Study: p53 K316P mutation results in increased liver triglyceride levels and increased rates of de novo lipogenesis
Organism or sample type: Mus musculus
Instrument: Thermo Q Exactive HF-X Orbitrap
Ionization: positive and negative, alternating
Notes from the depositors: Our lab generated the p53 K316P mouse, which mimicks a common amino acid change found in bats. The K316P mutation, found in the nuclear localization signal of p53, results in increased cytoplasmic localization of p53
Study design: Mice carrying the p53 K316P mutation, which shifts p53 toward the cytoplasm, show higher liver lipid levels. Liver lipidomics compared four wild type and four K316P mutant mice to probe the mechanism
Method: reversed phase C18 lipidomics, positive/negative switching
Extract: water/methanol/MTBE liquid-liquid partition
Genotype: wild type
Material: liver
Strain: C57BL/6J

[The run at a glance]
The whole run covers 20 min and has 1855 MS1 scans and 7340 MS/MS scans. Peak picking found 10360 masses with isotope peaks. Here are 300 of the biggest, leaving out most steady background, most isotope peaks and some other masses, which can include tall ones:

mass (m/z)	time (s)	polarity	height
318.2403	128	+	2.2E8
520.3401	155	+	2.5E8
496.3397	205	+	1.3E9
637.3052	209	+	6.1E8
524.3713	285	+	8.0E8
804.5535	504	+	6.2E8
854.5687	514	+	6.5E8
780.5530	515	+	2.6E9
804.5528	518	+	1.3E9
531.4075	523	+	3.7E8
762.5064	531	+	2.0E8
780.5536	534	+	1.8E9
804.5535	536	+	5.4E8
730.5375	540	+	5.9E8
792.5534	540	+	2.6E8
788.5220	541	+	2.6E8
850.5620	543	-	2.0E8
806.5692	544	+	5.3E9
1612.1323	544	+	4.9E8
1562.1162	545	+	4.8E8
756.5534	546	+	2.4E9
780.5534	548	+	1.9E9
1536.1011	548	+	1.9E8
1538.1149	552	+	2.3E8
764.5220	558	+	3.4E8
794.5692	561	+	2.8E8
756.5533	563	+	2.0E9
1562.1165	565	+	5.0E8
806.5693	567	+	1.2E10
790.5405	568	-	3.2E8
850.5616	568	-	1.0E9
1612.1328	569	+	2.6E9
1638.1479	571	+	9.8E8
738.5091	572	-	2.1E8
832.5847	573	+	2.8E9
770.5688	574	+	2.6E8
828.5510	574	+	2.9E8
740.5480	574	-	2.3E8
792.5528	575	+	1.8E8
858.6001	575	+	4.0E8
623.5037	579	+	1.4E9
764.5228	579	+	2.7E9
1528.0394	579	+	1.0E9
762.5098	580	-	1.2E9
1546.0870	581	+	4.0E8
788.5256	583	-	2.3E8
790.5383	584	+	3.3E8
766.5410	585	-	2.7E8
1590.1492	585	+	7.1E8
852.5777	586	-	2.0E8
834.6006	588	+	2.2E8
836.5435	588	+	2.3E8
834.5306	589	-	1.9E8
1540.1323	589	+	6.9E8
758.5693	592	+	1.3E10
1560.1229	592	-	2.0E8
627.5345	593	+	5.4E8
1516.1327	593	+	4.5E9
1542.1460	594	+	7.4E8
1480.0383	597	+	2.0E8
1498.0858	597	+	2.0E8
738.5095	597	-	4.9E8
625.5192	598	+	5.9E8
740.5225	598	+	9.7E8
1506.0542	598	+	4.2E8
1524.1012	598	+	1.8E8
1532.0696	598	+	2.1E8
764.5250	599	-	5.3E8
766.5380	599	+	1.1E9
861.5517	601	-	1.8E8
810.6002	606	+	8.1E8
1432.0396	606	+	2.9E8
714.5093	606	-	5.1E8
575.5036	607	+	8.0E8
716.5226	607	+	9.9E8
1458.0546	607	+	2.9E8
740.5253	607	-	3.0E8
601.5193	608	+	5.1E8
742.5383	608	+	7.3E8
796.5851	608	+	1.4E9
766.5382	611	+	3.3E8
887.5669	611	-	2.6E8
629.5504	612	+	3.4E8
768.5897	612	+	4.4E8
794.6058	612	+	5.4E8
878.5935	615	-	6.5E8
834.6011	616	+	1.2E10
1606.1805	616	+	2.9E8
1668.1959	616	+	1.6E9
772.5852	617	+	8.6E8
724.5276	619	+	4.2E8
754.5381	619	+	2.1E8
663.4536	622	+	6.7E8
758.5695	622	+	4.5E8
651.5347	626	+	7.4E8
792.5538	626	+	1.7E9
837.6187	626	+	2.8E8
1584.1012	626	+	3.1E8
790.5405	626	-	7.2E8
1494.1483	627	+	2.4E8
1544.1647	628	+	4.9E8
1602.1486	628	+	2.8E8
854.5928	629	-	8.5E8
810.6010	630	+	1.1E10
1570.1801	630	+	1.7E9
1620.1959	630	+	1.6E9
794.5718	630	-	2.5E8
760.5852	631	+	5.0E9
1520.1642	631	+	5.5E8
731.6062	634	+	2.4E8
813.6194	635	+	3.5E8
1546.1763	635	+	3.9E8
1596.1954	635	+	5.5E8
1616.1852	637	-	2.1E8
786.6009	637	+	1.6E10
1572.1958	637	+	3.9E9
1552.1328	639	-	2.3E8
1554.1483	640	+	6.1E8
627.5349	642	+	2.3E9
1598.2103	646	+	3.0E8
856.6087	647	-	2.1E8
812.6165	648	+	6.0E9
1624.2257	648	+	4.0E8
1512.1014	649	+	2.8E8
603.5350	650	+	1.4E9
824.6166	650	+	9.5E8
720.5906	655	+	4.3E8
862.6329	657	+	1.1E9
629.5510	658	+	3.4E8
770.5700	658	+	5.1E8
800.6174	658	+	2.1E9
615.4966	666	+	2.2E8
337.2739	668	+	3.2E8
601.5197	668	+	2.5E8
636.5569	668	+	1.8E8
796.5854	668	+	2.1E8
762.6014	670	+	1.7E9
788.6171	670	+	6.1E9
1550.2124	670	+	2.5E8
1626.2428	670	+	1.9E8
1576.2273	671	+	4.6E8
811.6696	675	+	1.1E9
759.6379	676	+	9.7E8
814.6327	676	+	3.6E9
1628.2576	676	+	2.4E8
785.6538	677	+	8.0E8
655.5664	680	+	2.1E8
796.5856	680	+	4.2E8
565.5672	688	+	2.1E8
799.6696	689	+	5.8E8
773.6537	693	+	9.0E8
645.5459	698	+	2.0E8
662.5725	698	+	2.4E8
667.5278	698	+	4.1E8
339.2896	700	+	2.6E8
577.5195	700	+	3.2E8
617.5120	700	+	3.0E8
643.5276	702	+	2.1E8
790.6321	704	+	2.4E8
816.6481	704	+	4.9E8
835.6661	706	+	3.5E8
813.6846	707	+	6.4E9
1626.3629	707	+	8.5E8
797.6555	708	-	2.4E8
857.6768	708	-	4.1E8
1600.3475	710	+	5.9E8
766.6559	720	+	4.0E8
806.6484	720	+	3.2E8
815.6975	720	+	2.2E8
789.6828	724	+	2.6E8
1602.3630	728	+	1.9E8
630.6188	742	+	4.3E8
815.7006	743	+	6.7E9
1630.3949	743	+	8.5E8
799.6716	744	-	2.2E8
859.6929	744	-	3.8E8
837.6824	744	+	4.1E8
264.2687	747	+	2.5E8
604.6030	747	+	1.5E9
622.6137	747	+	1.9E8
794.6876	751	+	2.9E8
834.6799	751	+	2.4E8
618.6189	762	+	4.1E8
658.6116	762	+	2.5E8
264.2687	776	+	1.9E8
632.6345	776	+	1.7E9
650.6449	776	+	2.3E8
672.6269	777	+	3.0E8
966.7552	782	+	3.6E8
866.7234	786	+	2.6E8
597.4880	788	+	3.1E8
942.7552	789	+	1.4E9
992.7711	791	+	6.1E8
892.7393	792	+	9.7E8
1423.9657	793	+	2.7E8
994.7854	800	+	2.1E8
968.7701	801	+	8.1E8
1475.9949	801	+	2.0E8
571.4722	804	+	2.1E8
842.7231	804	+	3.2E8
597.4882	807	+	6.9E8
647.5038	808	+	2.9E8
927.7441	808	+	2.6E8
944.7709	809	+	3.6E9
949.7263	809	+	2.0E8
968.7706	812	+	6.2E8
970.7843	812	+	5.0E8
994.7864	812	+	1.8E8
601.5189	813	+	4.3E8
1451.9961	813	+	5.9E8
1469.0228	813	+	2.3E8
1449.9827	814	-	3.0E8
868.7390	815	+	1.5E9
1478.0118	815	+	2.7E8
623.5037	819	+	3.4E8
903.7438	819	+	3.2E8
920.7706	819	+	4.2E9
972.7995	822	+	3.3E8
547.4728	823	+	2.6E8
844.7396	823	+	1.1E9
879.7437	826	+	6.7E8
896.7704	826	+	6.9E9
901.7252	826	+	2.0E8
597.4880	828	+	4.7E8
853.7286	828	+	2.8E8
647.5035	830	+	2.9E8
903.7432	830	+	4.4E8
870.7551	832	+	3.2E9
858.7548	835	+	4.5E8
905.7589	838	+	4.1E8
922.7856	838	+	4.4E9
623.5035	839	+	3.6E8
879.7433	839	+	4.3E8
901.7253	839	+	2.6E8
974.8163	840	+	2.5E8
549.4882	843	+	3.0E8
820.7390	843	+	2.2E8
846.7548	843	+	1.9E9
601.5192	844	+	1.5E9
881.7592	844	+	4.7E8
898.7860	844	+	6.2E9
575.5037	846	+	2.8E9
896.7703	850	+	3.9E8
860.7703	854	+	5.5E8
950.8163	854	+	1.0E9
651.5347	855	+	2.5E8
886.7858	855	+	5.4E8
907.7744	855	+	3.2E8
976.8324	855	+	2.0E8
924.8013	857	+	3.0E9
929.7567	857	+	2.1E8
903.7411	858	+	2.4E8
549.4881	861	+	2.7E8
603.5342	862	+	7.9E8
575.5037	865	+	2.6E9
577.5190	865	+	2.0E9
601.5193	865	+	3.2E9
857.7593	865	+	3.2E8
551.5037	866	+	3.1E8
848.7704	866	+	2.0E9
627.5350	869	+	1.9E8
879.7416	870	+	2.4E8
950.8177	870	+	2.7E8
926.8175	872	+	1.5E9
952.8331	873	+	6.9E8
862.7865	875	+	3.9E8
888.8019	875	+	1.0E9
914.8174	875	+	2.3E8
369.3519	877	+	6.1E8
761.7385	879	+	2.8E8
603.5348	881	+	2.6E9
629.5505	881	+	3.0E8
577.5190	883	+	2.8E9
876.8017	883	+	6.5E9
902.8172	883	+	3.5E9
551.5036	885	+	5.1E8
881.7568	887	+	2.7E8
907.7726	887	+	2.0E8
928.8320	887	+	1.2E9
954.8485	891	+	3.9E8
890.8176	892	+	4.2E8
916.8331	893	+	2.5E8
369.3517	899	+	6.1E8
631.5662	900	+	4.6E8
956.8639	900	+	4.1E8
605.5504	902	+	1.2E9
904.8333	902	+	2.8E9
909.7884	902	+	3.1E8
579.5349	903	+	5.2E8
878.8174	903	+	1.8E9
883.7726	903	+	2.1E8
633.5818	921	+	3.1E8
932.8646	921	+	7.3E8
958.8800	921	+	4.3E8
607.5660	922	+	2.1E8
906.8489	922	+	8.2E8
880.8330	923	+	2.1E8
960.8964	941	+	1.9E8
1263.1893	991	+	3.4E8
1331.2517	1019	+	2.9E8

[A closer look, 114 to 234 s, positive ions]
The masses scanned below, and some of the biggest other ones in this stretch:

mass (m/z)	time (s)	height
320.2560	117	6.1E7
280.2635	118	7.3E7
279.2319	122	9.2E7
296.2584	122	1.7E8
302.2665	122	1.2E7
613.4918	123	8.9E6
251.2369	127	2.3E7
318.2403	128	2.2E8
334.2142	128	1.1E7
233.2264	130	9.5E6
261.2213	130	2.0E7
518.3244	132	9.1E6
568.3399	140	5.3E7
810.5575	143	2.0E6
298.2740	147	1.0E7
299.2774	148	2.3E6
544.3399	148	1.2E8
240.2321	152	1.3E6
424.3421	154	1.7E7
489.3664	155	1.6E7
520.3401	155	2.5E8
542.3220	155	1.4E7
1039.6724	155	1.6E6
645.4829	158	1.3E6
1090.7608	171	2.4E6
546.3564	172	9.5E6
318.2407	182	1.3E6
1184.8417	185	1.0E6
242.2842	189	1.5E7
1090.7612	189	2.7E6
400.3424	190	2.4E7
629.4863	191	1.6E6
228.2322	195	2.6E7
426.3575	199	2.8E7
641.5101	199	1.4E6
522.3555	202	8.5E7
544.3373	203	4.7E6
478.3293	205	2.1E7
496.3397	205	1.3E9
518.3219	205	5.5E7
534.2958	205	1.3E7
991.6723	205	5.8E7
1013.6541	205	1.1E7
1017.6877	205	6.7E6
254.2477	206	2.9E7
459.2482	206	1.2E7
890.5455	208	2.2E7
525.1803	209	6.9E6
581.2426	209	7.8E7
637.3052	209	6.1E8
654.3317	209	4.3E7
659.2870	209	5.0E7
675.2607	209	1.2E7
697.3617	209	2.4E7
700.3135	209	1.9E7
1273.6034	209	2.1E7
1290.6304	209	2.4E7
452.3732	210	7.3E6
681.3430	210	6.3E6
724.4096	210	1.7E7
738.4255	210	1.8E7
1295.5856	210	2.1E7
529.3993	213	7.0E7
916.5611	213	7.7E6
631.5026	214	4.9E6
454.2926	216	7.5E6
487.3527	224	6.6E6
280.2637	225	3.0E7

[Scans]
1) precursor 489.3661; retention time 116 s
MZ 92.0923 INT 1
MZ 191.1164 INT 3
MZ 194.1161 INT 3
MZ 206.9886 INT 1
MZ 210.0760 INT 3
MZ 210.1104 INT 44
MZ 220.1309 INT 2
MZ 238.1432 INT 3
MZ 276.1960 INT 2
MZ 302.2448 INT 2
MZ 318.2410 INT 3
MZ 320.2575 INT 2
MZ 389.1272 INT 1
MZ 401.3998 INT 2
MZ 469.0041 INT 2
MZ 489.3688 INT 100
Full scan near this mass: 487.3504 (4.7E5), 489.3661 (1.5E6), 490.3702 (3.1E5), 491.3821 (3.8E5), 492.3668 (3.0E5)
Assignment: Candidate ion formulas, none certain: C24H49N4O6+, score 0.23. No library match.

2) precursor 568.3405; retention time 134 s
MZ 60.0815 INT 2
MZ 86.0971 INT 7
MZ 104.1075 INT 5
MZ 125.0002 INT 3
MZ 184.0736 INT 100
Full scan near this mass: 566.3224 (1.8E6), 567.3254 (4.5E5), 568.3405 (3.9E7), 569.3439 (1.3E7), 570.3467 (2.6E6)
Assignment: Lipid: LPC 22:6 (C30H50NO7P, [M+H]+).

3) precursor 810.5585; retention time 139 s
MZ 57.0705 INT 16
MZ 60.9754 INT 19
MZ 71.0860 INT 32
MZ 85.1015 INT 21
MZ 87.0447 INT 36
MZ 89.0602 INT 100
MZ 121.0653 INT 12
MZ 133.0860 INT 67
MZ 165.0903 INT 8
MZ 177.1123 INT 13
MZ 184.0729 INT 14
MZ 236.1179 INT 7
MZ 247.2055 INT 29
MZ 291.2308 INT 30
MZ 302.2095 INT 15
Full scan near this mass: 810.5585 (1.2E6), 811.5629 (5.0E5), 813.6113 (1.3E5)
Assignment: Likely formula C41H76O14 ([M+NH4]+, ion C41H80NO14+). (p = 0.92). Class: Phenol ethers.
Structure candidates for C41H76O14 [M+NH4]+, most likely first:
- CCCCCCCCCc1ccc(OCCOCCOCCOCCOCCOCCOCCOCCOCCOCCOCCOCCOCCO)cc1 0.46
- CCCCCCC(C)(C)c1ccc(OCCOCCOCCOCCOCCOCCOCCOCCOCCOCCOCCOCCOCCO)cc1 0.07
- CCC(C)CCC(CC)c1ccc(OCCOCCOCCOCCOCCOCCOCCOCCOCCOCCOCCOCCOCCO)cc1 0.05
- CCCCCC(C)(CC)c1ccc(OCCOCCOCCOCCOCCOCCOCCOCCOCCOCCOCCOCCOCCO)cc1 0.04
- something else 0.38

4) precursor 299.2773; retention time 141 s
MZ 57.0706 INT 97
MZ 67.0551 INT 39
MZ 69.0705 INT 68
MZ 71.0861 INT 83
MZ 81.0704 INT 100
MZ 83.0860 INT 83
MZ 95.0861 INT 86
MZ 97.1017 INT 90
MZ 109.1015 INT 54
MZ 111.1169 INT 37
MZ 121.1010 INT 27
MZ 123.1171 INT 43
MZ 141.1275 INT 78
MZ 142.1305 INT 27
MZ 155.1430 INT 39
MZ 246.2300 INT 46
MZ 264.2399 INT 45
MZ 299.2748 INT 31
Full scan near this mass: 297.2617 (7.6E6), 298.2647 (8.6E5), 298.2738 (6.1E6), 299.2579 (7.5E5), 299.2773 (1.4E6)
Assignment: Mass differences fit H2O + NH3 to 264.2399. Low-mass fragments fit 97.1017 C7H13+, 95.0861 C7H11+, 81.0704 C6H9+, 71.0861 C5H11+, 57.0706 C4H9+. Candidate ion formulas, none certain: C19H39S+, score 0.12. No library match.

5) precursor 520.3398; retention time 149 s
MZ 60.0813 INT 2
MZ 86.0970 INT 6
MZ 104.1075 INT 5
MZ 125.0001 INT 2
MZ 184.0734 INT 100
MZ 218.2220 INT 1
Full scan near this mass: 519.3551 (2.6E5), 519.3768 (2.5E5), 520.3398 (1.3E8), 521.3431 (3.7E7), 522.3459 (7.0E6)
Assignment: Level 3: LPC 18:2 | C26H50NO7P | [M+H]+.

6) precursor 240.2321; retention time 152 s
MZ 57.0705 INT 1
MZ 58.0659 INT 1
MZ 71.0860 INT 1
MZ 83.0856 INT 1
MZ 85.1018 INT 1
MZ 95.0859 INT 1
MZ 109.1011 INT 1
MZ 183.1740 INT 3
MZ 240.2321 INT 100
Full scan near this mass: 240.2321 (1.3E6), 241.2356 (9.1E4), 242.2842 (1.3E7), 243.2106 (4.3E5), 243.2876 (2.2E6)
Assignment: Ion formula C15H30NO+; adduct and structure open. (p = 1.00).
Structure candidates, most likely first:
- Lauric isopropanolamide, CCCCCCCCCCCC(=O)NCC(C)O as [M+H-H2O]+ 0.15
- N-cyclopropyldodecanamide, CCCCCCCCCCCC(=O)NC1CC1 as [M+H]+ 0.04
- N-(3-hydroxypropyl)dodecanamide, CCCCCCCCCCCC(=O)NCCCO as [M+H-H2O]+ 0.04
- something else 0.77

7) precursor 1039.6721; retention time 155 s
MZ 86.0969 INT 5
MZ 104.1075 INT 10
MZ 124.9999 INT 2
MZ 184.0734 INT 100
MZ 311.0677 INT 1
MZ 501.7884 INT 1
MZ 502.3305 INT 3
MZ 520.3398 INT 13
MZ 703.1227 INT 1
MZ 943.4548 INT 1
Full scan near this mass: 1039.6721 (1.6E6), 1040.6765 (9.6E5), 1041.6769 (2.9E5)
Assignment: Elutes with scan 5, and together they fit one molecule, C26H50NO7P, as [M+H]+ there and [2M+H]+ here. That would make the ion C52H101N2O14P2+.

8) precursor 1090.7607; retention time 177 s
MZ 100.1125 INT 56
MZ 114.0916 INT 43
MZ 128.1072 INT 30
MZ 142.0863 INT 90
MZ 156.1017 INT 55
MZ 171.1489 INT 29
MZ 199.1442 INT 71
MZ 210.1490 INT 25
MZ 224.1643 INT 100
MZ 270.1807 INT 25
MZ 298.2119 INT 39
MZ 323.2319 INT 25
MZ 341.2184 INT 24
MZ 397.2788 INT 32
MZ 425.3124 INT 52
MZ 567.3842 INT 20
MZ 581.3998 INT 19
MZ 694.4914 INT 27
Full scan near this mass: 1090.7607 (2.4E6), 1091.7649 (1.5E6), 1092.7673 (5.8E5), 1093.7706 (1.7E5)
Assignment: Likely formula C55H99N11O11 ([M+H]+, ion C55H100N11O11+). (p = 0.78).
Structure candidates for C55H99N11O11 [M+H]+, most likely first:
- CCC1NC(=O)CN(C)C(=O)C(C(C)C)N(C)C(=O)C(CC(C)C)N(C)C(=O)C(CC(C)C)N(C)C(=O)C(C)NC(=O)C(C)NC(=O)C(CC(C)C)N(C)C(=O)C(C(C)C)NC(=O)C(CC(C)C)N(C)C(=O)CN(C)C1=O 0.17
- something else 0.83

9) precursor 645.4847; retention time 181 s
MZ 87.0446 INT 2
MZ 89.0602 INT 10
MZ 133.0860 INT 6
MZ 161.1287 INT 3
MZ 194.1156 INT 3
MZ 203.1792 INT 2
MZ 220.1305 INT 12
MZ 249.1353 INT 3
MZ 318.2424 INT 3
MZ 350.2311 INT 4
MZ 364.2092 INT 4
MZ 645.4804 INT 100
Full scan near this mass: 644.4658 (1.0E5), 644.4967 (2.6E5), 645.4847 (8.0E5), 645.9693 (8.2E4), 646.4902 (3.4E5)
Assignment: Low-mass fragments fit 161.1287 C7H17N2O2+, 89.0602 C4H9O2+, 87.0446 C4H7O2+. Commonly read as 89.0602 (polyethylene glycol unit), though other structures fit. Formula: undetermined. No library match.

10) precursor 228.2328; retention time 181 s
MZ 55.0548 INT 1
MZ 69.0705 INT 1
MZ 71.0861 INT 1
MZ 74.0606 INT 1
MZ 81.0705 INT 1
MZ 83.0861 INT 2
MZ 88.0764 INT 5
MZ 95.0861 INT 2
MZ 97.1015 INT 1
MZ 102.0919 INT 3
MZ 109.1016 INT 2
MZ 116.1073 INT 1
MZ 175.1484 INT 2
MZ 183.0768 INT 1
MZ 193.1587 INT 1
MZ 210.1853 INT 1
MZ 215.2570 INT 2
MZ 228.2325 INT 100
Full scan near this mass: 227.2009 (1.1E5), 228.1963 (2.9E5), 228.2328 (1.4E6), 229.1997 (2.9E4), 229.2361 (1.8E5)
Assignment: [M+H]+ of C14H29NO; probably Tetradecanamide, CCCCCCCCCCCCCC(N)=O or a near isomer. (p = 0.70) Class: Fatty Acyls.

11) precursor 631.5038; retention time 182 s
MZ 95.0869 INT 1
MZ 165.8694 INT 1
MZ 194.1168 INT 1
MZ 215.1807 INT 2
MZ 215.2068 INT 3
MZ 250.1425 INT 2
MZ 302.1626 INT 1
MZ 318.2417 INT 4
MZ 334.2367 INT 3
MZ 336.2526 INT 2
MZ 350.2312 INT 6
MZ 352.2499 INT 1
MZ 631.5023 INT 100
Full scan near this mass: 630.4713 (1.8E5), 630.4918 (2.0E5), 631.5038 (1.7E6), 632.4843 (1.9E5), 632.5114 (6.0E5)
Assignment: Fragment formulas: 350.2312 C18H33NNaO4+, 336.2526 C18H35NNaO3+, 334.2367 C18H33NNaO3+, 318.2417 C18H33NNaO2+, 250.1425 C12H21NNaO3+, 215.1807 C16H23+. Ion formula probably C36H68N2NaO5+. (p = 0.70)

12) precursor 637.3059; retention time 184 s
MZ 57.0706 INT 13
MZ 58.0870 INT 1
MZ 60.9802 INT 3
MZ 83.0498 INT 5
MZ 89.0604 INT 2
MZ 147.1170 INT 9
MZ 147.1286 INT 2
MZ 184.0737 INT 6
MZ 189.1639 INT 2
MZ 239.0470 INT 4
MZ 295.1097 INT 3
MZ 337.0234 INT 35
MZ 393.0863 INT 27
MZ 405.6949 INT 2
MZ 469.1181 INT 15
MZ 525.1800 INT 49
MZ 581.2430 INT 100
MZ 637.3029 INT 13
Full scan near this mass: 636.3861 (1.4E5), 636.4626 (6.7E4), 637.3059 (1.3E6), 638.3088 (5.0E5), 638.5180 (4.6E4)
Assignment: Peaks explained: 581.2430 C29H43O8P2+, 525.1800 C25H35O8P2+, 469.1181 C21H27O8P2+, 393.0863 C15H23O8P2+, 147.1170 C11H15+, 57.0706 C4H9+. [M+H]+ of C33H50O8P2; best candidate, uncertain: CC(C)(C)c1ccc(OP2(=O)OCC3(CO2)COP(=O)(Oc2ccc(C(C)(C)C)cc2C(C)(C)C)OC3)c(C(C)(C)C)c1. (p = 0.65). Class: Organic phosphoric acids and derivatives.
Structure candidates for C33H50O8P2 [M+H]+, most likely first:
- CC(C)(C)c1ccc(OP2(=O)OCC3(CO2)COP(=O)(Oc2ccc(C(C)(C)C)cc2C(C)(C)C)OC3)c(C(C)(C)C)c1 0.65
- something else 0.35

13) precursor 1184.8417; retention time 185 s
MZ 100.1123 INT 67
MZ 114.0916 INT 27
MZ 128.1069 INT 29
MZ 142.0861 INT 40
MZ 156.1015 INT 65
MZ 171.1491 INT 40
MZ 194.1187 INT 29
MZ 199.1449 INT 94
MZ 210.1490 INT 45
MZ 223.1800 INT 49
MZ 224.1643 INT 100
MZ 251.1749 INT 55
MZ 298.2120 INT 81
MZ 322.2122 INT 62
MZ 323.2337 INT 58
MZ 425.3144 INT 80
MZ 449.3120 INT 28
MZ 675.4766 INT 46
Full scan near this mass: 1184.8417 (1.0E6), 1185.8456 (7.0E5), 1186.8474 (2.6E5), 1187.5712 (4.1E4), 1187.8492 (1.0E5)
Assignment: [M+H]+ of C62H109N11O11; a weak lead is CC=CCC(C)C=C1C(=O)NC(CC)C(=O)N(C)CC(=O)N(C)C(CC(C)C)C(=O)NC(C(C)C)C(=O)N(C)C(CC(C)C)C(=O)NC(C)C(=O)NC(C)C(=O)N(C)C(CC(C)C)C(=O)N(C)C(CC(C)C)C(=O)N(C)C(C(C)C)C(=O)N1C or something close to it. (p = 0.52).
Structure candidates, most likely first:
- CC=CCC(C)C=C1C(=O)NC(CC)C(=O)N(C)CC(=O)N(C)C(CC(C)C)C(=O)NC(C(C)C)C(=O)N(C)C(CC(C)C)C(=O)NC(C)C(=O)NC(C)C(=O)N(C)C(CC(C)C)C(=O)N(C)C(CC(C)C)C(=O)N(C)C(C(C)C)C(=O)N1C as [M+H]+ 0.21
- CC=CCC(C)C1CC(C)C2C(=O)N(C)C1C(=O)NC(CC)C(=O)N(C)CC(=O)N(C)C(CC(C)C)C(=O)NC(C(C)C)C(=O)N(C)C(CC(C)C)C(=O)NC(C)C(=O)NC(C)C(=O)N(C)C(CC(C)C)C(=O)N(C)C(CC(C)C)C(=O)N2C as [M+H]+ 0.05
- Isocyclosporin A, CC=CCC(C)C1OC(=O)C(C(C)C)N(C)C(=O)C(CC(C)C)N(C)C(=O)C(CC(C)C)N(C)C(=O)C(C)NC(=O)C(C)NC(=O)C(CC(C)C)N(C)C(=O)C(C(C)C)NC(=O)C(CC(C)C)N(C)C(=O)CN(C)C(=O)C(CC)NC(=O)C1NC as [M+H-H2O]+ 0.03
- something else 0.71

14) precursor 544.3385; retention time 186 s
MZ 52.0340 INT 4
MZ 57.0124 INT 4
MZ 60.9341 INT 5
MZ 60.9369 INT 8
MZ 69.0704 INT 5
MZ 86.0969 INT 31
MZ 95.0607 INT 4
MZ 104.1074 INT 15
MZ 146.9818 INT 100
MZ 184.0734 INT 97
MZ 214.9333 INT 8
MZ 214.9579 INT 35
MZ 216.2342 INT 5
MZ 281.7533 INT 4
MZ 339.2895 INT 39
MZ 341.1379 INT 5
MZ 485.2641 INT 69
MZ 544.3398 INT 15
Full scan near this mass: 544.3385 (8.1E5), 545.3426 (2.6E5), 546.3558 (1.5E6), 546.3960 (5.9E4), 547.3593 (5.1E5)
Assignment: Ion formula probably C26H52NNaO7P+. (p = 0.81) Class: Glycerophospholipids.

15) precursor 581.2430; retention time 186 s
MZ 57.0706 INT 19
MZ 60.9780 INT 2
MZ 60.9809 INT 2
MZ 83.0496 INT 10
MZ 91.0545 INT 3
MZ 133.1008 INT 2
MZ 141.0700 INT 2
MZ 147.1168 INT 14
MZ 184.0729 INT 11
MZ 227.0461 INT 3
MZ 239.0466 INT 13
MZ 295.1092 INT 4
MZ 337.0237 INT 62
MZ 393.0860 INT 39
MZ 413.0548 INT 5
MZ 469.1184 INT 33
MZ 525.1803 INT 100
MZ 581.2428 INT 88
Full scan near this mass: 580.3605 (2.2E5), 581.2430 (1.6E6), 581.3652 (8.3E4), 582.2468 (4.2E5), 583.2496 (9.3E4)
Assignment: Comes out with scan 12, whose fragments include this mass, so it may be a piece formed before the scan. From this scan alone: Low-mass fragments fit 147.1168 C11H15+, 83.0496 C5H7O+, 57.0706 C4H9+. Formula: undetermined. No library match.

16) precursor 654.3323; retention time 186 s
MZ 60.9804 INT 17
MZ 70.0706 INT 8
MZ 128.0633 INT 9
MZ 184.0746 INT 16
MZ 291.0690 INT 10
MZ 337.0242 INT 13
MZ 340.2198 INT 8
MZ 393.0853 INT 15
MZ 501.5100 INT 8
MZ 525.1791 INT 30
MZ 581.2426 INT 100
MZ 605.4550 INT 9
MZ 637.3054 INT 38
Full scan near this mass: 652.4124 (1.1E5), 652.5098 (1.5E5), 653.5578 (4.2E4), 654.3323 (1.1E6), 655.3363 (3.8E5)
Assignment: Comes out with scan 12, and together they fit one molecule, C33H50O8P2, as [M+H]+ there and [M+NH4]+ here. So this ion is probably C33H54NO8P2+.
Structure candidates for C33H50O8P2 [M+NH4]+, most likely first:
- CC(C)(C)c1ccc(OP2(=O)OCC3(CO2)COP(=O)(Oc2ccc(C(C)(C)C)cc2C(C)(C)C)OC3)c(C(C)(C)C)c1 0.33
- something else 0.67

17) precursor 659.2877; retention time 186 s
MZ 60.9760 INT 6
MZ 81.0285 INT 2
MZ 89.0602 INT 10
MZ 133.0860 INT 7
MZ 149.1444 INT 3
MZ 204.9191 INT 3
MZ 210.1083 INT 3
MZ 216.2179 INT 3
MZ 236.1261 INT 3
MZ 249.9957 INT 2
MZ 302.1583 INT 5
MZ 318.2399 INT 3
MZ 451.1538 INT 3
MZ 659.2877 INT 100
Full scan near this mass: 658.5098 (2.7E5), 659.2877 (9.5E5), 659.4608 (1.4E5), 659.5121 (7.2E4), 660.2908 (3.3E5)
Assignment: Appears at about the same time as scan 12, and the two masses fit one molecule, C33H50O8P2, as [M+H]+ there and [M+Na]+ here. The ion is then C33H50NaO8P2+.

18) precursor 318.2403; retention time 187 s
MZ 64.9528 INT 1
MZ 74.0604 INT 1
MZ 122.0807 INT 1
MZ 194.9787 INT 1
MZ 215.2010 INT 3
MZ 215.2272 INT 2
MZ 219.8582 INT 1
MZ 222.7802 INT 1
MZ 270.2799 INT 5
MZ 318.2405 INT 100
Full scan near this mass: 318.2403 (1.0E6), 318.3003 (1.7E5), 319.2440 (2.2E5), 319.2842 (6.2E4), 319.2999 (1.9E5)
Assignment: Ion formula C18H33NNaO2+; adduct and structure open. Another ion of the same compound would help confirm this.

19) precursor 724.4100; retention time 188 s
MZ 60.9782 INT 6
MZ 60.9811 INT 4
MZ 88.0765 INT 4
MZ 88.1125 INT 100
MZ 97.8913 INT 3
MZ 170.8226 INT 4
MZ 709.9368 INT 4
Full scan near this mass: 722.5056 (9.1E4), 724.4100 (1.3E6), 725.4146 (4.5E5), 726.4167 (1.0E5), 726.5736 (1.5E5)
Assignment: Low-mass fragments fit 88.1125 C5H14N+. Candidate ion formulas, none certain: C34H62NO15+, score 0.15. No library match.

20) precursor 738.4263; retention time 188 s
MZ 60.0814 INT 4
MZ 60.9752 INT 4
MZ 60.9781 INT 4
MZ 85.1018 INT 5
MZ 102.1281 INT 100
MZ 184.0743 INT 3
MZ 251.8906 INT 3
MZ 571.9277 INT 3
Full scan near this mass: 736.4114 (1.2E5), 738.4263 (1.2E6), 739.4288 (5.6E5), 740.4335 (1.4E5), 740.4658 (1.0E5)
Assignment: Low-mass fragments fit 102.1281 C6H16N+. Candidate ion formulas, none certain: C35H64NO15+, score 0.35. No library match.

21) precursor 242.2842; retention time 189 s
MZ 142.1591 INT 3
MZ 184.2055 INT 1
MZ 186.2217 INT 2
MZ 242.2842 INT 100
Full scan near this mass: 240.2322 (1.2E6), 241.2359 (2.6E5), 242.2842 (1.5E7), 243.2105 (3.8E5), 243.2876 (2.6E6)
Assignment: Mass differences fit C4H8 to 186.2217. [M]+ of C16H36N; probably Tetrabutylammonium, CCCC[N+](CCCC)(CCCC)CCCC or a near isomer. (p = 0.88). Class: Organonitrogen compounds.
Structure candidates for C16H36N [M]+, most likely first:
- Tetrabutylammonium, CCCC[N+](CCCC)(CCCC)CCCC 0.48
- something else 0.52

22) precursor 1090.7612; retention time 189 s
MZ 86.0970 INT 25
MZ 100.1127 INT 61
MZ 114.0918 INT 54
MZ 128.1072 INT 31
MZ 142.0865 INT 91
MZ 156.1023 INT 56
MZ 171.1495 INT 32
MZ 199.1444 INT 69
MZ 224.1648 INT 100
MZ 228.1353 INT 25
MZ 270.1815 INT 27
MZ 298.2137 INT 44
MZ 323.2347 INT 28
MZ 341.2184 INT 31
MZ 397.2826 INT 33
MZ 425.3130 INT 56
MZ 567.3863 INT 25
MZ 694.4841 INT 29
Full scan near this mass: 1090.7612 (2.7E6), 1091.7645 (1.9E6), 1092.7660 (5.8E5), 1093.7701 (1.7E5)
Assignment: Fragment formulas: 224.1648 C13H22NO2+, 199.1444 C10H19N2O2+, 142.0865 C7H12NO2+. Likely formula C55H99N11O11 ([M+H]+, ion C55H100N11O11+). (p = 0.78).
Structure candidates for C55H99N11O11 [M+H]+, most likely first:
- CCC1NC(=O)CN(C)C(=O)C(C(C)C)N(C)C(=O)C(CC(C)C)N(C)C(=O)C(CC(C)C)N(C)C(=O)C(C)NC(=O)C(C)NC(=O)C(CC(C)C)N(C)C(=O)C(C(C)C)NC(=O)C(CC(C)C)N(C)C(=O)CN(C)C1=O 0.17
- something else 0.83

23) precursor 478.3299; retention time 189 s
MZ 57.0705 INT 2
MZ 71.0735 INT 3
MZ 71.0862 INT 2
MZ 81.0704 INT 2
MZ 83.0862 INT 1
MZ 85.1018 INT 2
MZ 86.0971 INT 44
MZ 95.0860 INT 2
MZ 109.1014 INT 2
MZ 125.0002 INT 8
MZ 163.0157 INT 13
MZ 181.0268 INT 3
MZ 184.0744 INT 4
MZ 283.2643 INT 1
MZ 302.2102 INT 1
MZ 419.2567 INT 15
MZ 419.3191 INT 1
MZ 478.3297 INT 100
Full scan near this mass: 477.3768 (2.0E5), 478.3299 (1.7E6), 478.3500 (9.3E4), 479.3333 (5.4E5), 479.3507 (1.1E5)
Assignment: Mass differences fit C3H9N to 419.2567. Probably LPC 16:0, C24H50NO7P, as [M+H-H2O]+. (p = 0.82)

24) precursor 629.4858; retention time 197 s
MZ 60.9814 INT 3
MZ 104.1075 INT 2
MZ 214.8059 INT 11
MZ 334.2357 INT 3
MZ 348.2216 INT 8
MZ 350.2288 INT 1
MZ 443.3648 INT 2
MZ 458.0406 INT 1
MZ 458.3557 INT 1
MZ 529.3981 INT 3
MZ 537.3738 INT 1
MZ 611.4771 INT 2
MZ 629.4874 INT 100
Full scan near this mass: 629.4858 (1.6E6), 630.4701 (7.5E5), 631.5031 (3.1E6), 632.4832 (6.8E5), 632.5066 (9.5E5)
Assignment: Mass differences fit H2O to 611.4771. Low-mass fragments fit 104.1075 C5H14NO+. Commonly read as 104.1075 (choline), though other structures fit. Formula: undetermined. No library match.

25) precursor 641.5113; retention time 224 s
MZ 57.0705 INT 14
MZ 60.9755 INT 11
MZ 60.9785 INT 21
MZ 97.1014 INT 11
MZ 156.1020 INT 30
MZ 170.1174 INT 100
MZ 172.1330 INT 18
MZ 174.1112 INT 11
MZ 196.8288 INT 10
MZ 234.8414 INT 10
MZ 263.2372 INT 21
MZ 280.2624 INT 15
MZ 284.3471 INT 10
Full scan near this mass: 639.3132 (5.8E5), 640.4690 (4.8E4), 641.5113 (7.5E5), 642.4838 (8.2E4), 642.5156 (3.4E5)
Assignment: Low-mass fragments fit 97.1014 C7H13+, 57.0705 C4H9+. Formula: undetermined. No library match.

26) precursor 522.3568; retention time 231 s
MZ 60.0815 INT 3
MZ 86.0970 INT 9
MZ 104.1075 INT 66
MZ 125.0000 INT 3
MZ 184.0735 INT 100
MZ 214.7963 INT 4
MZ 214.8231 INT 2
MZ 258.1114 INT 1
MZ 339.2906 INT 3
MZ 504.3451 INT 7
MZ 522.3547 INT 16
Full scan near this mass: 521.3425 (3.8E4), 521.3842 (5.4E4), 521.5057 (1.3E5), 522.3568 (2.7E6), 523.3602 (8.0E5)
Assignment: Fragments are those of a lysophosphatidylcholine. Mass fits LPC 18:1, C26H52NO7P, as [M+H]+.

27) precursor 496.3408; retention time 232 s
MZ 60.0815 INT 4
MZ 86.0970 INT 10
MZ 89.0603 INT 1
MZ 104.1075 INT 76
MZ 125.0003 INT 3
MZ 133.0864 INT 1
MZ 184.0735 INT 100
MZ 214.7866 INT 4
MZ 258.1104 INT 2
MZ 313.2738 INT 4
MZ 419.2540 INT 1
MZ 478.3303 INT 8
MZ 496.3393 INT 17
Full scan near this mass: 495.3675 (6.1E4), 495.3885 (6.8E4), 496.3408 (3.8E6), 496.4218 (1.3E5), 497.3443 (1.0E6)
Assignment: This mass peaks at the same time as that of scan 23, and the two masses fit one molecule, C24H50NO7P, as [M+H-H2O]+ there and [M+H]+ here. Level 3: LPC 16:0 | C24H50NO7P | [M+H]+.

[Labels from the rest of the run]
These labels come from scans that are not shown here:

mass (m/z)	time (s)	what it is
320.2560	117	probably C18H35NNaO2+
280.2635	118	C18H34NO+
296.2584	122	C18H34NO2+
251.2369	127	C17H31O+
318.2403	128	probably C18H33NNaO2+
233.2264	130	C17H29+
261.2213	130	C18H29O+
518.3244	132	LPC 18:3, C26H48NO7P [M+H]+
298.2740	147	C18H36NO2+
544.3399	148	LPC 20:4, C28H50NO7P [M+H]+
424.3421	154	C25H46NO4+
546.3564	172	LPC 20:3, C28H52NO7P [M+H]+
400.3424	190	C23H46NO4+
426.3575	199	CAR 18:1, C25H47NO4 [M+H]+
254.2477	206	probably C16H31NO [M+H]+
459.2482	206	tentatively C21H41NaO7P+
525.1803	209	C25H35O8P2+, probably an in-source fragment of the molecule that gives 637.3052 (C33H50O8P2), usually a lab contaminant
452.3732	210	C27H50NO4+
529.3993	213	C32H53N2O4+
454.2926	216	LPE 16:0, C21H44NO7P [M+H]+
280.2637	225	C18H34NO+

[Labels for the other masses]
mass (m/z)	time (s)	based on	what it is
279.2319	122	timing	probably [M+H-NH3]+ of the molecule that gives 296.2584 (C18H33NO2)
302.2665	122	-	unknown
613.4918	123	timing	probably [2M+Na]+ of the molecule that gives 318.2403 (C18H33NO2)
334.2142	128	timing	probably [M+K]+ of the molecule that gives 318.2403 (C18H33NO2)
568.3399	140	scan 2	LPC 22:6, C30H50NO7P [M+H]+
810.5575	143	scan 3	probably C41H76O14 [M+NH4]+
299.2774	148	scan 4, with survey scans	probably an isotope peak of 298.2740
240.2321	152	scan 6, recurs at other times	C15H30NO+ (perhaps background, or a peak's tail)
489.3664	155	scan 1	unknown
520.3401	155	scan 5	LPC 18:2, C26H50NO7P [M+H]+
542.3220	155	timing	probably [M+Na]+ of the molecule that gives 520.3401 (LPC 18:2)
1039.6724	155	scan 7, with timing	probably [2M+H]+ of the molecule that gives 520.3401 (LPC 18:2)
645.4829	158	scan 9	unknown
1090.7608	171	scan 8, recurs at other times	probably C55H99N11O11 [M+H]+ (perhaps background, or a peak's tail)
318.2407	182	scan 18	probably C18H33NNaO2+
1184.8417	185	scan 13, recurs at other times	tentatively CC=CCC(C)C=C1C(=O)NC(CC)C(=O)N(C)CC(=O)N(C)C(CC(C)C)C(=O)NC(C(C)C)C(=O)N(C)C(CC(C)C)C(=O)NC(C)C(=O)NC(C)C(=O)N(C)C(CC(C)C)C(=O)N(C)C(CC(C)C)C(=O)N(C)C(C(C)C)C(=O)N1C or an isomer, C62H109N11O11 [M+H]+ (perhaps background, or a peak's tail)
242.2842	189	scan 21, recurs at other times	likely Tetrabutylammonium or an isomer, C16H36N [M]+, usually a lab contaminant (perhaps background, or a peak's tail)
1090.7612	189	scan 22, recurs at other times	probably C55H99N11O11 [M+H]+ (perhaps background, or a peak's tail)
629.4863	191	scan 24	unknown
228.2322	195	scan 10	likely Tetradecanamide or an isomer, C14H29NO [M+H]+, usually a lab contaminant
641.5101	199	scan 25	unknown
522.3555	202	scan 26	LPC 18:1, C26H52NO7P [M+H]+
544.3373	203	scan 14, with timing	probably [M+Na]+ of the molecule that gives 522.3555 (LPC 18:1)
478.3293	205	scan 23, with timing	probably [M+H-H2O]+ of the molecule that gives 496.3397 (LPC 16:0)
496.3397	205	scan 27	LPC 16:0, C24H50NO7P [M+H]+
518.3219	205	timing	probably [M+Na]+ of the molecule that gives 496.3397 (LPC 16:0)
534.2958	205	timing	probably [M+K]+ of the molecule that gives 496.3397 (LPC 16:0)
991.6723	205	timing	probably [2M+H]+ of the molecule that gives 496.3397 (LPC 16:0)
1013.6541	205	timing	probably [2M+Na]+ of the molecule that gives 496.3397 (LPC 16:0)
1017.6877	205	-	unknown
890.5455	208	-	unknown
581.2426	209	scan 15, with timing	probably an in-source fragment of the molecule that gives 637.3052 (C33H50O8P2), usually a lab contaminant
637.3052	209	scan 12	tentatively CC(C)(C)c1ccc(OP2(=O)OCC3(CO2)COP(=O)(Oc2ccc(C(C)(C)C)cc2C(C)(C)C)OC3)c(C(C)(C)C)c1, C33H50O8P2 [M+H]+, usually a lab contaminant
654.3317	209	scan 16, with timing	probably [M+NH4]+ of the molecule that gives 637.3052 (C33H50O8P2), usually a lab contaminant
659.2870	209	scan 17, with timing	probably [M+Na]+ of the molecule that gives 637.3052 (C33H50O8P2), usually a lab contaminant
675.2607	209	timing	probably [M+K]+ of the molecule that gives 637.3052 (C33H50O8P2), usually a lab contaminant
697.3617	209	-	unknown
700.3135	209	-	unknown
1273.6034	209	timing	probably [2M+H]+ of the molecule that gives 637.3052 (C33H50O8P2), usually a lab contaminant
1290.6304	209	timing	probably [2M+NH4]+ of the molecule that gives 637.3052 (C33H50O8P2), usually a lab contaminant
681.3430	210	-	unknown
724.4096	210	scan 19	unknown
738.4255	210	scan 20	unknown
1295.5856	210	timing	probably [2M+Na]+ of the molecule that gives 637.3052 (C33H50O8P2), usually a lab contaminant
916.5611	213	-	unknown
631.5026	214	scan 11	tentatively C36H68N2NaO5+
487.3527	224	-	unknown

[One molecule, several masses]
- At 122 s, 2 masses probably come from one molecule, C18H33NO2: 296.2584 [M+H]+ and 279.2319 [M+H-NH3]+.
- At 128 s, 3 masses probably come from one molecule, C18H33NO2: 318.2403 [M+Na]+, 334.2142 [M+K]+ and 613.4918 [2M+Na]+.
- At 155 s, 3 masses probably come from one molecule, LPC 18:2 (C26H50NO7P): 520.3401 [M+H]+, 542.3220 [M+Na]+ and 1039.6724 [2M+H]+.
- At 202 s, 2 masses probably come from one molecule, LPC 18:1 (C26H52NO7P): 522.3555 [M+H]+ and 544.3373 [M+Na]+.
- At 205 s, 6 masses probably come from one molecule, LPC 16:0 (C24H50NO7P): 496.3397 [M+H]+, 518.3219 [M+Na]+, 534.2958 [M+K]+, 478.3293 [M+H-H2O]+, 991.6723 [2M+H]+ and 1013.6541 [2M+Na]+.
- At 209 s, 9 masses probably come from one molecule, tentatively CC(C)(C)c1ccc(OP2(=O)OCC3(CO2)COP(=O)(Oc2ccc(C(C)(C)C)cc2C(C)(C)C)OC3)c(C(C)(C)C)c1 (C33H50O8P2), usually a lab contaminant: 637.3052 [M+H]+, 659.2870 [M+Na]+, 654.3317 [M+NH4]+, 675.2607 [M+K]+, 1273.6034 [2M+H]+, 1295.5856 [2M+Na]+, 1290.6304 [2M+NH4]+, 525.1803 fragment and 581.2426 fragment.